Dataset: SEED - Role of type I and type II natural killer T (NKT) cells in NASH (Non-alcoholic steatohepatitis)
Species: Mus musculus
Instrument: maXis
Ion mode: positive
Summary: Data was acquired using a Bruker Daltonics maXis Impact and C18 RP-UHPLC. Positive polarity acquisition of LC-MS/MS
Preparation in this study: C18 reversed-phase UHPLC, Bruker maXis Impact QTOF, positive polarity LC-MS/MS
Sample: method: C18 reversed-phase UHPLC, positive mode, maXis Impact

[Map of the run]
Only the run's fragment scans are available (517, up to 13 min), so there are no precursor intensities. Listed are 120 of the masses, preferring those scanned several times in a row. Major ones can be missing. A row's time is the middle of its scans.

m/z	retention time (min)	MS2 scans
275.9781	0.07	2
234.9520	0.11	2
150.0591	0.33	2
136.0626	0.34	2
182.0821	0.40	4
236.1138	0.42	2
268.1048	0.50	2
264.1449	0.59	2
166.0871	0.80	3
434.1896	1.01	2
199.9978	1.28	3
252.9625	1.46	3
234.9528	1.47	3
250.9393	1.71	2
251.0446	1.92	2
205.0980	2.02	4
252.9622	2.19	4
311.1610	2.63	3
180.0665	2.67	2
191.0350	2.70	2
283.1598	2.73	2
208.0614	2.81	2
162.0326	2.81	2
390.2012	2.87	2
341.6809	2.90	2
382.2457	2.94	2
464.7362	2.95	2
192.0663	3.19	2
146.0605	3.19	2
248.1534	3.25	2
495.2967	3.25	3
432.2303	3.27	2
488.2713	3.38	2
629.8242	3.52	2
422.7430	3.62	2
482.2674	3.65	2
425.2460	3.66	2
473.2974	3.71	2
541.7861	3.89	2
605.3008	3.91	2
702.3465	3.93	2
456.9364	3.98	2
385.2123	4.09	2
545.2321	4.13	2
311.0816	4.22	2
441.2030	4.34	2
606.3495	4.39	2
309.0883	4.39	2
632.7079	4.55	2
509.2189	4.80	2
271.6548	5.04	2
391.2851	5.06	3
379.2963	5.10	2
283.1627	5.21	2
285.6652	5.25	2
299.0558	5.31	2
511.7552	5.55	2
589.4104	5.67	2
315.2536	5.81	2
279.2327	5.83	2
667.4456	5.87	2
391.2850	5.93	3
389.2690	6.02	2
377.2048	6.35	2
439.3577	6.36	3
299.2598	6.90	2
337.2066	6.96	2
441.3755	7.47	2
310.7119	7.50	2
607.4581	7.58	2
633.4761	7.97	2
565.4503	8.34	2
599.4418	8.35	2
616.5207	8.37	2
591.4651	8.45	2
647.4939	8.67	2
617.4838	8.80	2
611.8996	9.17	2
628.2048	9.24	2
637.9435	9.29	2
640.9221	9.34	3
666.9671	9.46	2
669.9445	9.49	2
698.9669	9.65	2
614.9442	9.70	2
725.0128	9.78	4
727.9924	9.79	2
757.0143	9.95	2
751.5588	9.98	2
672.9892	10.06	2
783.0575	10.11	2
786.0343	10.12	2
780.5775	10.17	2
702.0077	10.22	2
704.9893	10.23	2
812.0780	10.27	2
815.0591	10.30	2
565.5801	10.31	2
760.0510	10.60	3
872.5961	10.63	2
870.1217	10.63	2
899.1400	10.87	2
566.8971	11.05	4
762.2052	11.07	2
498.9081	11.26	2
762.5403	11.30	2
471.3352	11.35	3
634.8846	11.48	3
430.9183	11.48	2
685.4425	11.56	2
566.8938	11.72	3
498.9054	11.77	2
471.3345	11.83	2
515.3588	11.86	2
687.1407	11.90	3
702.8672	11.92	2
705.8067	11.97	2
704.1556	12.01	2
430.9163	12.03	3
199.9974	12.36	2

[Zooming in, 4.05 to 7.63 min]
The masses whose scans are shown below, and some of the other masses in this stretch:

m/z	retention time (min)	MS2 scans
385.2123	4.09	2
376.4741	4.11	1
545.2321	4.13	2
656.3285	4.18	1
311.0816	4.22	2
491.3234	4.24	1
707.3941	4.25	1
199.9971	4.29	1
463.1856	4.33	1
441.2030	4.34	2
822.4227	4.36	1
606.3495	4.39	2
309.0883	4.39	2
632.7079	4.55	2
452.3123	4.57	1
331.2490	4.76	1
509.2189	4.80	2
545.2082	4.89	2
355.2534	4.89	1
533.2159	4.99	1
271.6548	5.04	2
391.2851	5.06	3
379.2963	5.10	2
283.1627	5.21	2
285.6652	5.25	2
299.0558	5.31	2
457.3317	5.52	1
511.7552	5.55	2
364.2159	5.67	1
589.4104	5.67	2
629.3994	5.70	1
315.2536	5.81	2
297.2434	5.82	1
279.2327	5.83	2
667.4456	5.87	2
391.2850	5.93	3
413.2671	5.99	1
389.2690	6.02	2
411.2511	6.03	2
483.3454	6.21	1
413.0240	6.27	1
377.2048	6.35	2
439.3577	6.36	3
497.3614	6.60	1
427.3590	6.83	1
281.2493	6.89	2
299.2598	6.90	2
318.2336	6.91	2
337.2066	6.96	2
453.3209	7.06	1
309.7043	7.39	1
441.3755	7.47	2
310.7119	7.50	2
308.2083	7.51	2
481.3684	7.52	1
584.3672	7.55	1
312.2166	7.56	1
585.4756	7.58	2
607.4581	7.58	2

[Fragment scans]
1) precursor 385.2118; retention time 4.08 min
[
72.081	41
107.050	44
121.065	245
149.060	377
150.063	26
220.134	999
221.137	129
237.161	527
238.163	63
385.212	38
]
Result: Ion formula C22H29N2O4+; adduct and structure open. (p = 0.99).
Peak formulas, by exact mass: m/z 72.081 C4H10N+; m/z 107.050 C7H7O+; m/z 121.065 C8H9O+; m/z 149.060 C9H9O2+; m/z 220.134 C13H18NO2+; m/z 237.161 C13H21N2O2+; m/z 385.212 C22H29N2O4+ (precursor)

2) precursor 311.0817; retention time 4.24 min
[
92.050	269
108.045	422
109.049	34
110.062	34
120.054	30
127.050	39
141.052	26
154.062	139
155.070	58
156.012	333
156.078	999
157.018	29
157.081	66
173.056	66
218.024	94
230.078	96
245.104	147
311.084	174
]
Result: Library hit: Sulfadimethoxine; C12H14N4O4S; [M+H]+; COc1cc(NS(=O)(=O)c2ccc(N)cc2)nc(OC)n1. Could also be Sulfadoxine (COc1ncnc(NS(=O)(=O)c2ccc(N)cc2)c1OC). Compound class: Benzenoids > Benzene and substituted derivatives.
Peak formulas, by exact mass: m/z 92.050 C6H6N+; m/z 108.045 C6H6NO+; m/z 127.050 C5H7N2O2+; m/z 154.062 C6H8N3O2+; m/z 155.070 C8H11O3+; m/z 156.012 C6H6NO2S+; m/z 156.078 C6H10N3O2+; m/z 173.056 C6H9N2O4+; m/z 218.024 C6H8N3O4S+; m/z 245.104 C12H13N4O2+; m/z 311.084 C12H15N4O4S+ (precursor)

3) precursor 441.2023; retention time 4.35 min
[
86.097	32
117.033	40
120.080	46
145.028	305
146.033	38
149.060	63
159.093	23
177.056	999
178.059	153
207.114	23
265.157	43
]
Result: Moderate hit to Diferuloyl putrescine, COc1cc(C=CC(=O)NCCCCNC(=O)C=Cc2ccc(O)c(OC)c2)ccc1O; C24H28N2O6 as [M+H]+. The formula is firmer than the structure. Compound class: Benzenoids / Phenols.
Peak formulas, by exact mass: m/z 117.033 C8H5O+; m/z 145.028 C9H5O2+; m/z 149.060 C9H9O2+; m/z 177.056 C10H9O3+; m/z 265.157 C14H21N2O3+

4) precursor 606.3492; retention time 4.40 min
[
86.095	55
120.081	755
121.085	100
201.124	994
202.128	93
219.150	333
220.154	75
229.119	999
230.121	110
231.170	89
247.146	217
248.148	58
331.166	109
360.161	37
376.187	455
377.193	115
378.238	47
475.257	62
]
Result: Ion C30H48N5O8+, likely [M+H]+ of C30H47N5O8; structure open. (p = 0.98). Class: Carboxylic acids and derivatives.
Peak formulas, by exact mass: m/z 120.081 C8H10N+; m/z 201.124 C9H17N2O3+; m/z 219.150 C13H19N2O+; m/z 229.119 C10H17N2O4+; m/z 231.170 C11H23N2O3+; m/z 247.146 C14H19N2O2+; m/z 331.166 C18H23N2O4+; m/z 376.187 C19H26N3O5+

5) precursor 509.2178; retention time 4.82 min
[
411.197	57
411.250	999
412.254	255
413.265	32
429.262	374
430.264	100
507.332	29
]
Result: Ion C24H38NaO8S+, likely [M+Na]+ of C24H38O8S; structure open. (p = 0.99). Class: Steroids and steroid derivatives.
Peak formulas, by exact mass: m/z 411.250 C24H36NaO4+; m/z 429.262 C24H38NaO5+
Possible structures for C24H38O8S [M+Na]+ (probability): CC(CCC(=O)O)C1CCC2C3C(O)CC4CC(OS(=O)(=O)O)CCC4(C)C3CC(=O)C12C (in silico), p=13%; CC(CCC(=O)O)C1CCC2C3C(OS(=O)(=O)O)CC4CC(=O)CCC4(C)C3CC(O)C12C, p=13%; CC(CCC(=O)O)C1CCC2C3C(=O)CC4CC(O)CCC4(C)C3CC(OS(=O)(=O)O)C12C (in silico), p=3%; something else, p=71%

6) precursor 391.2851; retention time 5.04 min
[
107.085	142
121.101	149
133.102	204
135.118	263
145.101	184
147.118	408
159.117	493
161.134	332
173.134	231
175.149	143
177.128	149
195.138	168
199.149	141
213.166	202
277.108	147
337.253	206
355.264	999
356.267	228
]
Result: Ion C24H39O4+, likely [M+H]+ of C24H38O4; structure open. (p = 0.81). Class: Steroids and steroid derivatives.
Peak formulas, by exact mass: m/z 107.085 C8H11+; m/z 121.101 C9H13+; m/z 133.102 C10H13+; m/z 135.118 C10H15+; m/z 145.101 C11H13+; m/z 147.118 C11H15+; m/z 159.117 C12H15+; m/z 161.134 C12H17+; m/z 173.134 C13H17+; m/z 175.149 C13H19+; m/z 177.128 C12H17O+; m/z 195.138 C12H19O2+; m/z 199.149 C15H19+; m/z 213.166 C16H21+; m/z 337.253 C24H33O+; m/z 355.264 C24H35O2+
Possible structures (probability): CC(CCC(=O)O)C1CCC2C3CC(=O)C4CC(O)CCC4(C)C3CCC12C as [M+H]+, p=16%; 3beta,7beta-Dihydroxychol-5-en-24-oic Acid, CC(CCC(=O)O)C1CCC2C3C(O)C=C4CC(O)CCC4(C)C3CCC12C as [M+H]+, p=6%; Muricholic acid, CC(CCC(=O)O)C1CCC2C3C(O)C(O)C4CC(O)CCC4(C)C3CCC12C as [M+H-H2O]+, p=4%; 12alpha-hydroxy-3-oxo-5beta-cholan-24-oate, CC(CCC(=O)O)C1CCC2C3CCC4CC(=O)CCC4(C)C3CC(O)C12C as [M+H]+, p=4%; something else, p=70%

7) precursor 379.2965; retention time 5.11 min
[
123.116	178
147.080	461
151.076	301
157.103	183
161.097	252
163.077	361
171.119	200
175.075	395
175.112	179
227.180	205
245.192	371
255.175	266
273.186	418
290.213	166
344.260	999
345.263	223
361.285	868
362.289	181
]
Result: Tentative composition C22H39N2O3+. (p = 0.54).
Peak formulas, by exact mass: m/z 123.116 C9H15+; m/z 147.080 C10H11O+; m/z 151.076 C9H11O2+; m/z 157.103 C12H13+; m/z 161.097 C11H13O+; m/z 163.077 C10H11O2+; m/z 171.119 C13H15+; m/z 175.075 C11H11O2+; m/z 175.112 C12H15O+; m/z 245.192 C17H25O+; m/z 290.213 C18H28NO2+; m/z 344.260 C22H34NO2+; m/z 361.285 C22H37N2O2+

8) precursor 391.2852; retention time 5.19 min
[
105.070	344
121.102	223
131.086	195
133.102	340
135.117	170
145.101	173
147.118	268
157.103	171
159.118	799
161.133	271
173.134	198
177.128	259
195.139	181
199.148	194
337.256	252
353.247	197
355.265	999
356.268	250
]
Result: Ion formula C24H39O4+; adduct and structure open. (p = 1.00). Class: Steroids and steroid derivatives.
Peak formulas, by exact mass: m/z 105.070 C8H9+; m/z 121.102 C9H13+; m/z 131.086 C10H11+; m/z 133.102 C10H13+; m/z 135.117 C10H15+; m/z 145.101 C11H13+; m/z 147.118 C11H15+; m/z 159.118 C12H15+; m/z 161.133 C12H17+; m/z 173.134 C13H17+; m/z 177.128 C12H17O+; m/z 195.139 C12H19O2+; m/z 199.148 C15H19+; m/z 337.256 C24H33O+; m/z 355.265 C24H35O2+

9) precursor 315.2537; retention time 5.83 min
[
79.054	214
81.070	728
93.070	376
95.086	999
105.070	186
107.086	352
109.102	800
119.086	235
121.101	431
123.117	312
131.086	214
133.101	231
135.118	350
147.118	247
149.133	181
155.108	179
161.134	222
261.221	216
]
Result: Ion C18H35O4+, likely [M+H]+ of C18H34O4; structure open. (p = 0.86).
Peak formulas, by exact mass: m/z 79.054 C6H7+; m/z 81.070 C6H9+; m/z 93.070 C7H9+; m/z 95.086 C7H11+; m/z 105.070 C8H9+; m/z 107.086 C8H11+; m/z 109.102 C8H13+; m/z 119.086 C9H11+; m/z 121.101 C9H13+; m/z 123.117 C9H15+; m/z 131.086 C10H11+; m/z 133.101 C10H13+; m/z 135.118 C10H15+; m/z 147.118 C11H15+; m/z 149.133 C11H17+; m/z 155.108 C9H15O2+; m/z 161.134 C12H17+; m/z 261.221 C18H29O+
Possible structures for C18H34O4 [M+H]+ (probability): 18-hydroxy-(9,10)-epoxy-octadecanoate, O=C(O)CCCCCCCC1OC1CCCCCCCCO, p=11%; something else, p=89%

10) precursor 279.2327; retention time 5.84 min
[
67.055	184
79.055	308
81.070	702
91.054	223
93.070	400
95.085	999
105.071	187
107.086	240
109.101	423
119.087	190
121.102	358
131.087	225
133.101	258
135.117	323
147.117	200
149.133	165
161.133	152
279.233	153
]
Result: Appears at about the same time as scan 9, and together they fit one molecule, C18H34O4, as [M+H]+ there and [M+H-2H2O]+ here. So this ion is probably C18H31O2+.
Peak formulas, by exact mass: m/z 67.055 C5H7+; m/z 79.055 C6H7+; m/z 81.070 C6H9+; m/z 91.054 C7H7+; m/z 93.070 C7H9+; m/z 95.085 C7H11+; m/z 105.071 C8H9+; m/z 107.086 C8H11+; m/z 109.101 C8H13+; m/z 119.087 C9H11+; m/z 121.102 C9H13+; m/z 131.087 C10H11+; m/z 133.101 C10H13+; m/z 135.117 C10H15+; m/z 147.117 C11H15+; m/z 149.133 C11H17+; m/z 161.133 C12H17+; m/z 279.233 C18H31O2+ (precursor)

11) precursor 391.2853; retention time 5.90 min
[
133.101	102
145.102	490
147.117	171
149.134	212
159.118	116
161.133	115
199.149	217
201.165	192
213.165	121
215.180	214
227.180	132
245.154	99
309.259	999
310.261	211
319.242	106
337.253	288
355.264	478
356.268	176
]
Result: Level 2: 12-Ketolithocholic acid | C24H38O4 | [M+H]+ | CC(CCC(=O)O)C1CCC2C3CCC4CC(O)CCC4(C)C3CC(=O)C12C. (Lipids and lipid-like molecules / Steroids and steroid derivatives).
Peak formulas, by exact mass: m/z 133.101 C10H13+; m/z 145.102 C11H13+; m/z 147.117 C11H15+; m/z 149.134 C11H17+; m/z 159.118 C12H15+; m/z 161.133 C12H17+; m/z 199.149 C15H19+; m/z 201.165 C15H21+; m/z 213.165 C16H21+; m/z 215.180 C16H23+; m/z 227.180 C17H23+; m/z 245.154 C16H21O2+; m/z 309.259 C23H33+; m/z 319.242 C24H31+; m/z 337.253 C24H33O+; m/z 355.264 C24H35O2+

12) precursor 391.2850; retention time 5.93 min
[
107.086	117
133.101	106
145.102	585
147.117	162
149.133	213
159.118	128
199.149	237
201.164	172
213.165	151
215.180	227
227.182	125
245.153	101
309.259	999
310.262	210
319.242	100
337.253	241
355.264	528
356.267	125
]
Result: Putatively 12-Ketolithocholic acid (C24H38O4, [M+H]+): C1CC(O)CC2CCC3C(CC(=O)C4(C)C(C(C)CCC(=O)O)CCC34)C12C. Belongs to Steroids and steroid derivatives.
Peak formulas, by exact mass: m/z 107.086 C8H11+; m/z 133.101 C10H13+; m/z 145.102 C11H13+; m/z 147.117 C11H15+; m/z 149.133 C11H17+; m/z 159.118 C12H15+; m/z 199.149 C15H19+; m/z 201.164 C15H21+; m/z 213.165 C16H21+; m/z 215.180 C16H23+; m/z 227.182 C17H23+; m/z 245.153 C16H21O2+; m/z 309.259 C23H33+; m/z 319.242 C24H31+; m/z 337.253 C24H33O+; m/z 355.264 C24H35O2+

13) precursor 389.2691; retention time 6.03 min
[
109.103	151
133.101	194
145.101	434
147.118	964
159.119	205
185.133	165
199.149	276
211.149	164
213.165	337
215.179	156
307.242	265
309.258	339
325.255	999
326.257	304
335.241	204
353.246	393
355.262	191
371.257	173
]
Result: Ion formula C24H37O4+; adduct and structure open. (p = 1.00). Class: Steroids and steroid derivatives.
Peak formulas, by exact mass: m/z 109.103 C8H13+; m/z 133.101 C10H13+; m/z 145.101 C11H13+; m/z 147.118 C11H15+; m/z 185.133 C14H17+; m/z 199.149 C15H19+; m/z 211.149 C16H19+; m/z 213.165 C16H21+; m/z 215.179 C16H23+; m/z 307.242 C23H31+; m/z 309.258 C23H33+; m/z 325.255 C23H33O+; m/z 335.241 C24H31O+; m/z 353.246 C24H33O2+; m/z 371.257 C24H35O3+

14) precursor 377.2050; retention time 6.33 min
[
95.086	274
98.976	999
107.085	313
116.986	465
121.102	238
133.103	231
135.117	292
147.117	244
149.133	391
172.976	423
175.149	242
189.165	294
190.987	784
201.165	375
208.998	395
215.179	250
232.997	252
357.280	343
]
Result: By mass alone: 149.133 C11H17+, 135.117 C10H15+, 133.103 C10H13+, 121.102 C9H13+, 95.086 C7H11+. No confident formula. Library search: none.

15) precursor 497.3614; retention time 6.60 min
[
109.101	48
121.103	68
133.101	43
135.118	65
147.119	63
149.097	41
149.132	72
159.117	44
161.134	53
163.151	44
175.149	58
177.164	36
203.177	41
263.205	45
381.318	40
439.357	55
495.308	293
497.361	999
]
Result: Tentative composition C32H49O4+. This scan alone may not settle the call.

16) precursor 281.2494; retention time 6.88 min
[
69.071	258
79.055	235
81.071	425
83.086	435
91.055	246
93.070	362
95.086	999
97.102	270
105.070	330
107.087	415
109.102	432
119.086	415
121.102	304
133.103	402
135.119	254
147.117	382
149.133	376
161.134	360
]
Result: Ion formula C18H33O2+; adduct and structure open. (p = 1.00). Class: Fatty Acyls.
Peak formulas, by exact mass: m/z 69.071 C5H9+; m/z 79.055 C6H7+; m/z 81.071 C6H9+; m/z 83.086 C6H11+; m/z 91.055 C7H7+; m/z 93.070 C7H9+; m/z 95.086 C7H11+; m/z 97.102 C7H13+; m/z 105.070 C8H9+; m/z 107.087 C8H11+; m/z 109.102 C8H13+; m/z 119.086 C9H11+; m/z 121.102 C9H13+; m/z 133.103 C10H13+; m/z 135.119 C10H15+; m/z 147.117 C11H15+; m/z 149.133 C11H17+

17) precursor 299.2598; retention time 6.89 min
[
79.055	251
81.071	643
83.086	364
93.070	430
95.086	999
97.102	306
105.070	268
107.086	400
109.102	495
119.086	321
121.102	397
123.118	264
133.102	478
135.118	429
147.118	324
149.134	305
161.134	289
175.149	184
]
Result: A weak lead: FA 16:1;O ethyl ester, C18H34O3, [M+H]+. (p = 0.57).
Peak formulas, by exact mass: m/z 79.055 C6H7+; m/z 81.071 C6H9+; m/z 83.086 C6H11+; m/z 93.070 C7H9+; m/z 95.086 C7H11+; m/z 97.102 C7H13+; m/z 105.070 C8H9+; m/z 107.086 C8H11+; m/z 109.102 C8H13+; m/z 119.086 C9H11+; m/z 121.102 C9H13+; m/z 123.118 C9H15+; m/z 133.102 C10H13+; m/z 135.118 C10H15+; m/z 147.118 C11H15+; m/z 149.134 C11H17+

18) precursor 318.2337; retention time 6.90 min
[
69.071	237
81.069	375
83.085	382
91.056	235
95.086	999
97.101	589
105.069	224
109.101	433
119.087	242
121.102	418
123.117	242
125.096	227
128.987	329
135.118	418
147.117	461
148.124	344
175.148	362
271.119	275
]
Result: By mass alone: 123.117 C9H15+, 109.101 C8H13+, 97.101 C7H13+, 95.086 C7H11+, 83.085 C6H11+, 69.071 C5H9+. No confident formula. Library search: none.

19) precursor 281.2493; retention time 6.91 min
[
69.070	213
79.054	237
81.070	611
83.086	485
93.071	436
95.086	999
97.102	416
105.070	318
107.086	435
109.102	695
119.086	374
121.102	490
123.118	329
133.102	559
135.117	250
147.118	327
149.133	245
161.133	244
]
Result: Elutes with scan 17, and together they fit one molecule, C18H34O3, as [M+H]+ there and [M+H-H2O]+ here. So this ion is probably C18H33O2+.
Peak formulas, by exact mass: m/z 69.070 C5H9+; m/z 79.054 C6H7+; m/z 81.070 C6H9+; m/z 83.086 C6H11+; m/z 93.071 C7H9+; m/z 95.086 C7H11+; m/z 97.102 C7H13+; m/z 105.070 C8H9+; m/z 107.086 C8H11+; m/z 109.102 C8H13+; m/z 119.086 C9H11+; m/z 121.102 C9H13+; m/z 123.118 C9H15+; m/z 133.102 C10H13+; m/z 135.117 C10H15+; m/z 147.118 C11H15+; m/z 149.133 C11H17+

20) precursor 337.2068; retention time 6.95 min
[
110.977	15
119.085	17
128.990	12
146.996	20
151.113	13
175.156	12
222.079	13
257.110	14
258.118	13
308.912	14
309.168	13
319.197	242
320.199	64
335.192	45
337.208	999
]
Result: Precursor loses H2O to 319.197. By mass alone: 151.113 C10H15O+. No confident formula. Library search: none.

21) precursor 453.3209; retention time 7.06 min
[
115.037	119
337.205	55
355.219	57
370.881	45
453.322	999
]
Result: Ion C24H46NaO6+, likely [M+Na]+ of C24H46O6; structure open.

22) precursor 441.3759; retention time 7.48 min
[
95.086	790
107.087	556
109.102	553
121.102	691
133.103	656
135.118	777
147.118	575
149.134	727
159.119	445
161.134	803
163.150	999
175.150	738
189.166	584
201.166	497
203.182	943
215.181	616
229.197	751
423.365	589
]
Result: Putatively Soyaspongenol C (C30H48O2, [M+H]+): CC1(C)C=CC2(C)CCC3(C)C(=CCC4C5(C)CCC(O)C(C)(CO)C5CCC43C)C2C1. Belongs to Prenol lipids.
Peak formulas, by exact mass: m/z 95.086 C7H11+; m/z 107.087 C8H11+; m/z 109.102 C8H13+; m/z 121.102 C9H13+; m/z 133.103 C10H13+; m/z 135.118 C10H15+; m/z 147.118 C11H15+; m/z 149.134 C11H17+; m/z 159.119 C12H15+; m/z 161.134 C12H17+; m/z 163.150 C12H19+; m/z 175.150 C13H19+; m/z 189.166 C14H21+; m/z 201.166 C15H21+; m/z 215.181 C16H23+; m/z 229.197 C17H25+; m/z 423.365 C30H47O+

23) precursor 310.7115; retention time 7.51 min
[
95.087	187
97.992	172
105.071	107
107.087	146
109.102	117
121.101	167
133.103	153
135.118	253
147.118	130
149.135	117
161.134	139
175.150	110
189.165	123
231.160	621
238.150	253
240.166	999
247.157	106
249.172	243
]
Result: By mass alone: 109.102 C8H13+, 107.087 C8H11+, 105.071 C8H9+, 95.087 C7H11+. No confident formula. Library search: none.

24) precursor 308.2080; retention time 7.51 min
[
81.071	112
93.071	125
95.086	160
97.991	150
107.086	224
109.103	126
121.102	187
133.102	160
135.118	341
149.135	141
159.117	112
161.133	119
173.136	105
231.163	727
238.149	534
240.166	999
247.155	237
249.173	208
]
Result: By mass alone: 159.117 C12H15+, 135.118 C10H15+, 133.102 C10H13+, 121.102 C9H13+, 109.103 C8H13+, 107.086 C8H11+, 95.086 C7H11+, 93.071 C7H9+, 81.071 C6H9+. No confident formula. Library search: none.

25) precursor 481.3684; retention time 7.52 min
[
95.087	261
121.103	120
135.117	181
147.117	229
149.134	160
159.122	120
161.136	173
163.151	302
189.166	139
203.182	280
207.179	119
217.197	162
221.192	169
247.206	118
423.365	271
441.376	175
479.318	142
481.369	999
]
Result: By mass alone: 147.117 C11H15+, 135.117 C10H15+, 95.087 C7H11+. No confident formula. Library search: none.

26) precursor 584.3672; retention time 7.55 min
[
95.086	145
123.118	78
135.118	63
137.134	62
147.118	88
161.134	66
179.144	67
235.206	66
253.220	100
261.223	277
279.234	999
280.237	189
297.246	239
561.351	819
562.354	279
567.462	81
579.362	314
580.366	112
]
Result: By mass alone: 161.134 C12H17+, 147.118 C11H15+, 137.134 C10H17+, 135.118 C10H15+, 123.118 C9H15+, 95.086 C7H11+. No confident formula. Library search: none.

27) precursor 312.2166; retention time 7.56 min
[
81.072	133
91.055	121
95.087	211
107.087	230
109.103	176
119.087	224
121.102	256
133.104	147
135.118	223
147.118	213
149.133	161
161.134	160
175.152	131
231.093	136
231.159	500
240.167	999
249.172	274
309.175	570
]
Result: By mass alone: 161.134 C12H17+, 149.133 C11H17+, 147.118 C11H15+, 135.118 C10H15+, 121.102 C9H13+, 119.087 C9H11+, 107.087 C8H11+, 95.087 C7H11+, 91.055 C7H7+. No confident formula. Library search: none.

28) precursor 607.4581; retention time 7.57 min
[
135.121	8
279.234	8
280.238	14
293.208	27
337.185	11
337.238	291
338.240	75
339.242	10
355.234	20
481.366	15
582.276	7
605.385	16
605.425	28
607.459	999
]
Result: Tentative composition C34H64NaO7+.
Peak formulas, by exact mass: m/z 293.208 C16H30NaO3+; m/z 607.459 C34H64NaO7+ (precursor)

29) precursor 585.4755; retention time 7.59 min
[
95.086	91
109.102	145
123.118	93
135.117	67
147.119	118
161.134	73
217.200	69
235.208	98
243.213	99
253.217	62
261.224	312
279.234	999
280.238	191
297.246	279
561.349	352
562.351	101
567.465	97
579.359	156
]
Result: Tentative composition C34H65O7+.
Peak formulas, by exact mass: m/z 95.086 C7H11+; m/z 109.102 C8H13+; m/z 123.118 C9H15+; m/z 135.117 C10H15+; m/z 161.134 C12H17+; m/z 243.213 C18H27+; m/z 253.217 C16H29O2+; m/z 279.234 C18H31O2+; m/z 297.246 C18H33O3+; m/z 567.465 C34H63O6+

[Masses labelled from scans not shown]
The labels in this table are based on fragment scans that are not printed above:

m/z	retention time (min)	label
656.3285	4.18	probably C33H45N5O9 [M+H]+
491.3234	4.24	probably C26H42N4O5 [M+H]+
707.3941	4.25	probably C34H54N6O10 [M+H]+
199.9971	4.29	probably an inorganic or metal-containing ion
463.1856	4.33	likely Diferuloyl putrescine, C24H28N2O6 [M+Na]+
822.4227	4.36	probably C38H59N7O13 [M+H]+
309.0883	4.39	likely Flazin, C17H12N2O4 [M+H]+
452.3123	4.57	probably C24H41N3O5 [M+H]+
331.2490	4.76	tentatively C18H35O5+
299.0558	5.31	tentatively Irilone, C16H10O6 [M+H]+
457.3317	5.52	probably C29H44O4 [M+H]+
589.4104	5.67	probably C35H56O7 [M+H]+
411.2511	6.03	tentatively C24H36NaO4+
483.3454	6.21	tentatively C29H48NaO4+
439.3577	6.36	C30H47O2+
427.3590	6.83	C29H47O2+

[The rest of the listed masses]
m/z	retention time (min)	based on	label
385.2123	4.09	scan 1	C22H29N2O4+
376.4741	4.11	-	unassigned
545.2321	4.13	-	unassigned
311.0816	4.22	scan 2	putatively Sulfadimethoxine or an isomer, C12H14N4O4S [M+H]+, often an added standard
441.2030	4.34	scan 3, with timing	probably [M+H]+ of the molecule that gives 463.1856 (likely Diferuloyl putrescine)
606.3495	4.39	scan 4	probably C30H47N5O8 [M+H]+
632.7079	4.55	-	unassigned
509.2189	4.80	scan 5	probably C24H38O8S [M+Na]+
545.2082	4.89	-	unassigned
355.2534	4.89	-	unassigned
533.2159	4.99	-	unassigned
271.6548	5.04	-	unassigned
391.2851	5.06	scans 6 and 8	probably C24H38O4 [M+H]+
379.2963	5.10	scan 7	tentatively C22H39N2O3+
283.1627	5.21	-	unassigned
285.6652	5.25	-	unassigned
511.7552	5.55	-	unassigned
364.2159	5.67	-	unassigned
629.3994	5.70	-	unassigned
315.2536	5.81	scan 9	probably C18H34O4 [M+H]+
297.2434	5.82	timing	probably [M+H-H2O]+ of the molecule that gives 315.2536 (C18H34O4)
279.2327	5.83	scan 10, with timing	probably [M+H-2H2O]+ of the molecule that gives 315.2536 (C18H34O4)
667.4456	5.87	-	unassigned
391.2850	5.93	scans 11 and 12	putatively 12-Ketolithocholic acid, C24H38O4 [M+H]+
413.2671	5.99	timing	probably [M+Na]+ of the molecule that gives 391.2850 (putatively 12-Ketolithocholic acid)
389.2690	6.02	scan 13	C24H37O4+
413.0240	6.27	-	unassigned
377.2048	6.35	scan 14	unassigned
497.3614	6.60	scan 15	tentatively C32H49O4+
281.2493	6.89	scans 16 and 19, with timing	probably [M+H-H2O]+ of the molecule that gives 299.2598 (tentatively FA 16:1;O ethyl ester)
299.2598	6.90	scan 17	tentatively FA 16:1;O ethyl ester, C18H34O3 [M+H]+
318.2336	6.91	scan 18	unassigned
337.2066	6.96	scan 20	unassigned
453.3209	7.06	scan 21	probably C24H46O6 [M+Na]+
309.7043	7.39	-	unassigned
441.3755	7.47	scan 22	putatively Soyaspongenol C, C30H48O2 [M+H]+
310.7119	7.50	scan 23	unassigned
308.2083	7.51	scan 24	unassigned
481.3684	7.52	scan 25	unassigned
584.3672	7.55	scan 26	unassigned
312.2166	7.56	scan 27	unassigned
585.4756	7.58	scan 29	tentatively C34H65O7+
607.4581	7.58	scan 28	tentatively C34H64NaO7+

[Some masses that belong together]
- At 4.33 min, 2 masses probably come from one molecule, likely Diferuloyl putrescine (C24H28N2O6): 463.1856 [M+Na]+ and 441.2030 [M+H]+.
- At 5.81 min, 3 masses probably come from one molecule, C18H34O4: 315.2536 [M+H]+, 297.2434 [M+H-H2O]+ and 279.2327 [M+H-2H2O]+.
- At 5.93 min, 2 masses probably come from one molecule, putatively 12-Ketolithocholic acid (C24H38O4): 391.2850 [M+H]+ and 413.2671 [M+Na]+.
- At 6.90 min, 2 masses probably come from one molecule, tentatively FA 16:1;O ethyl ester (C18H34O3): 299.2598 [M+H]+ and 281.2493 [M+H-H2O]+.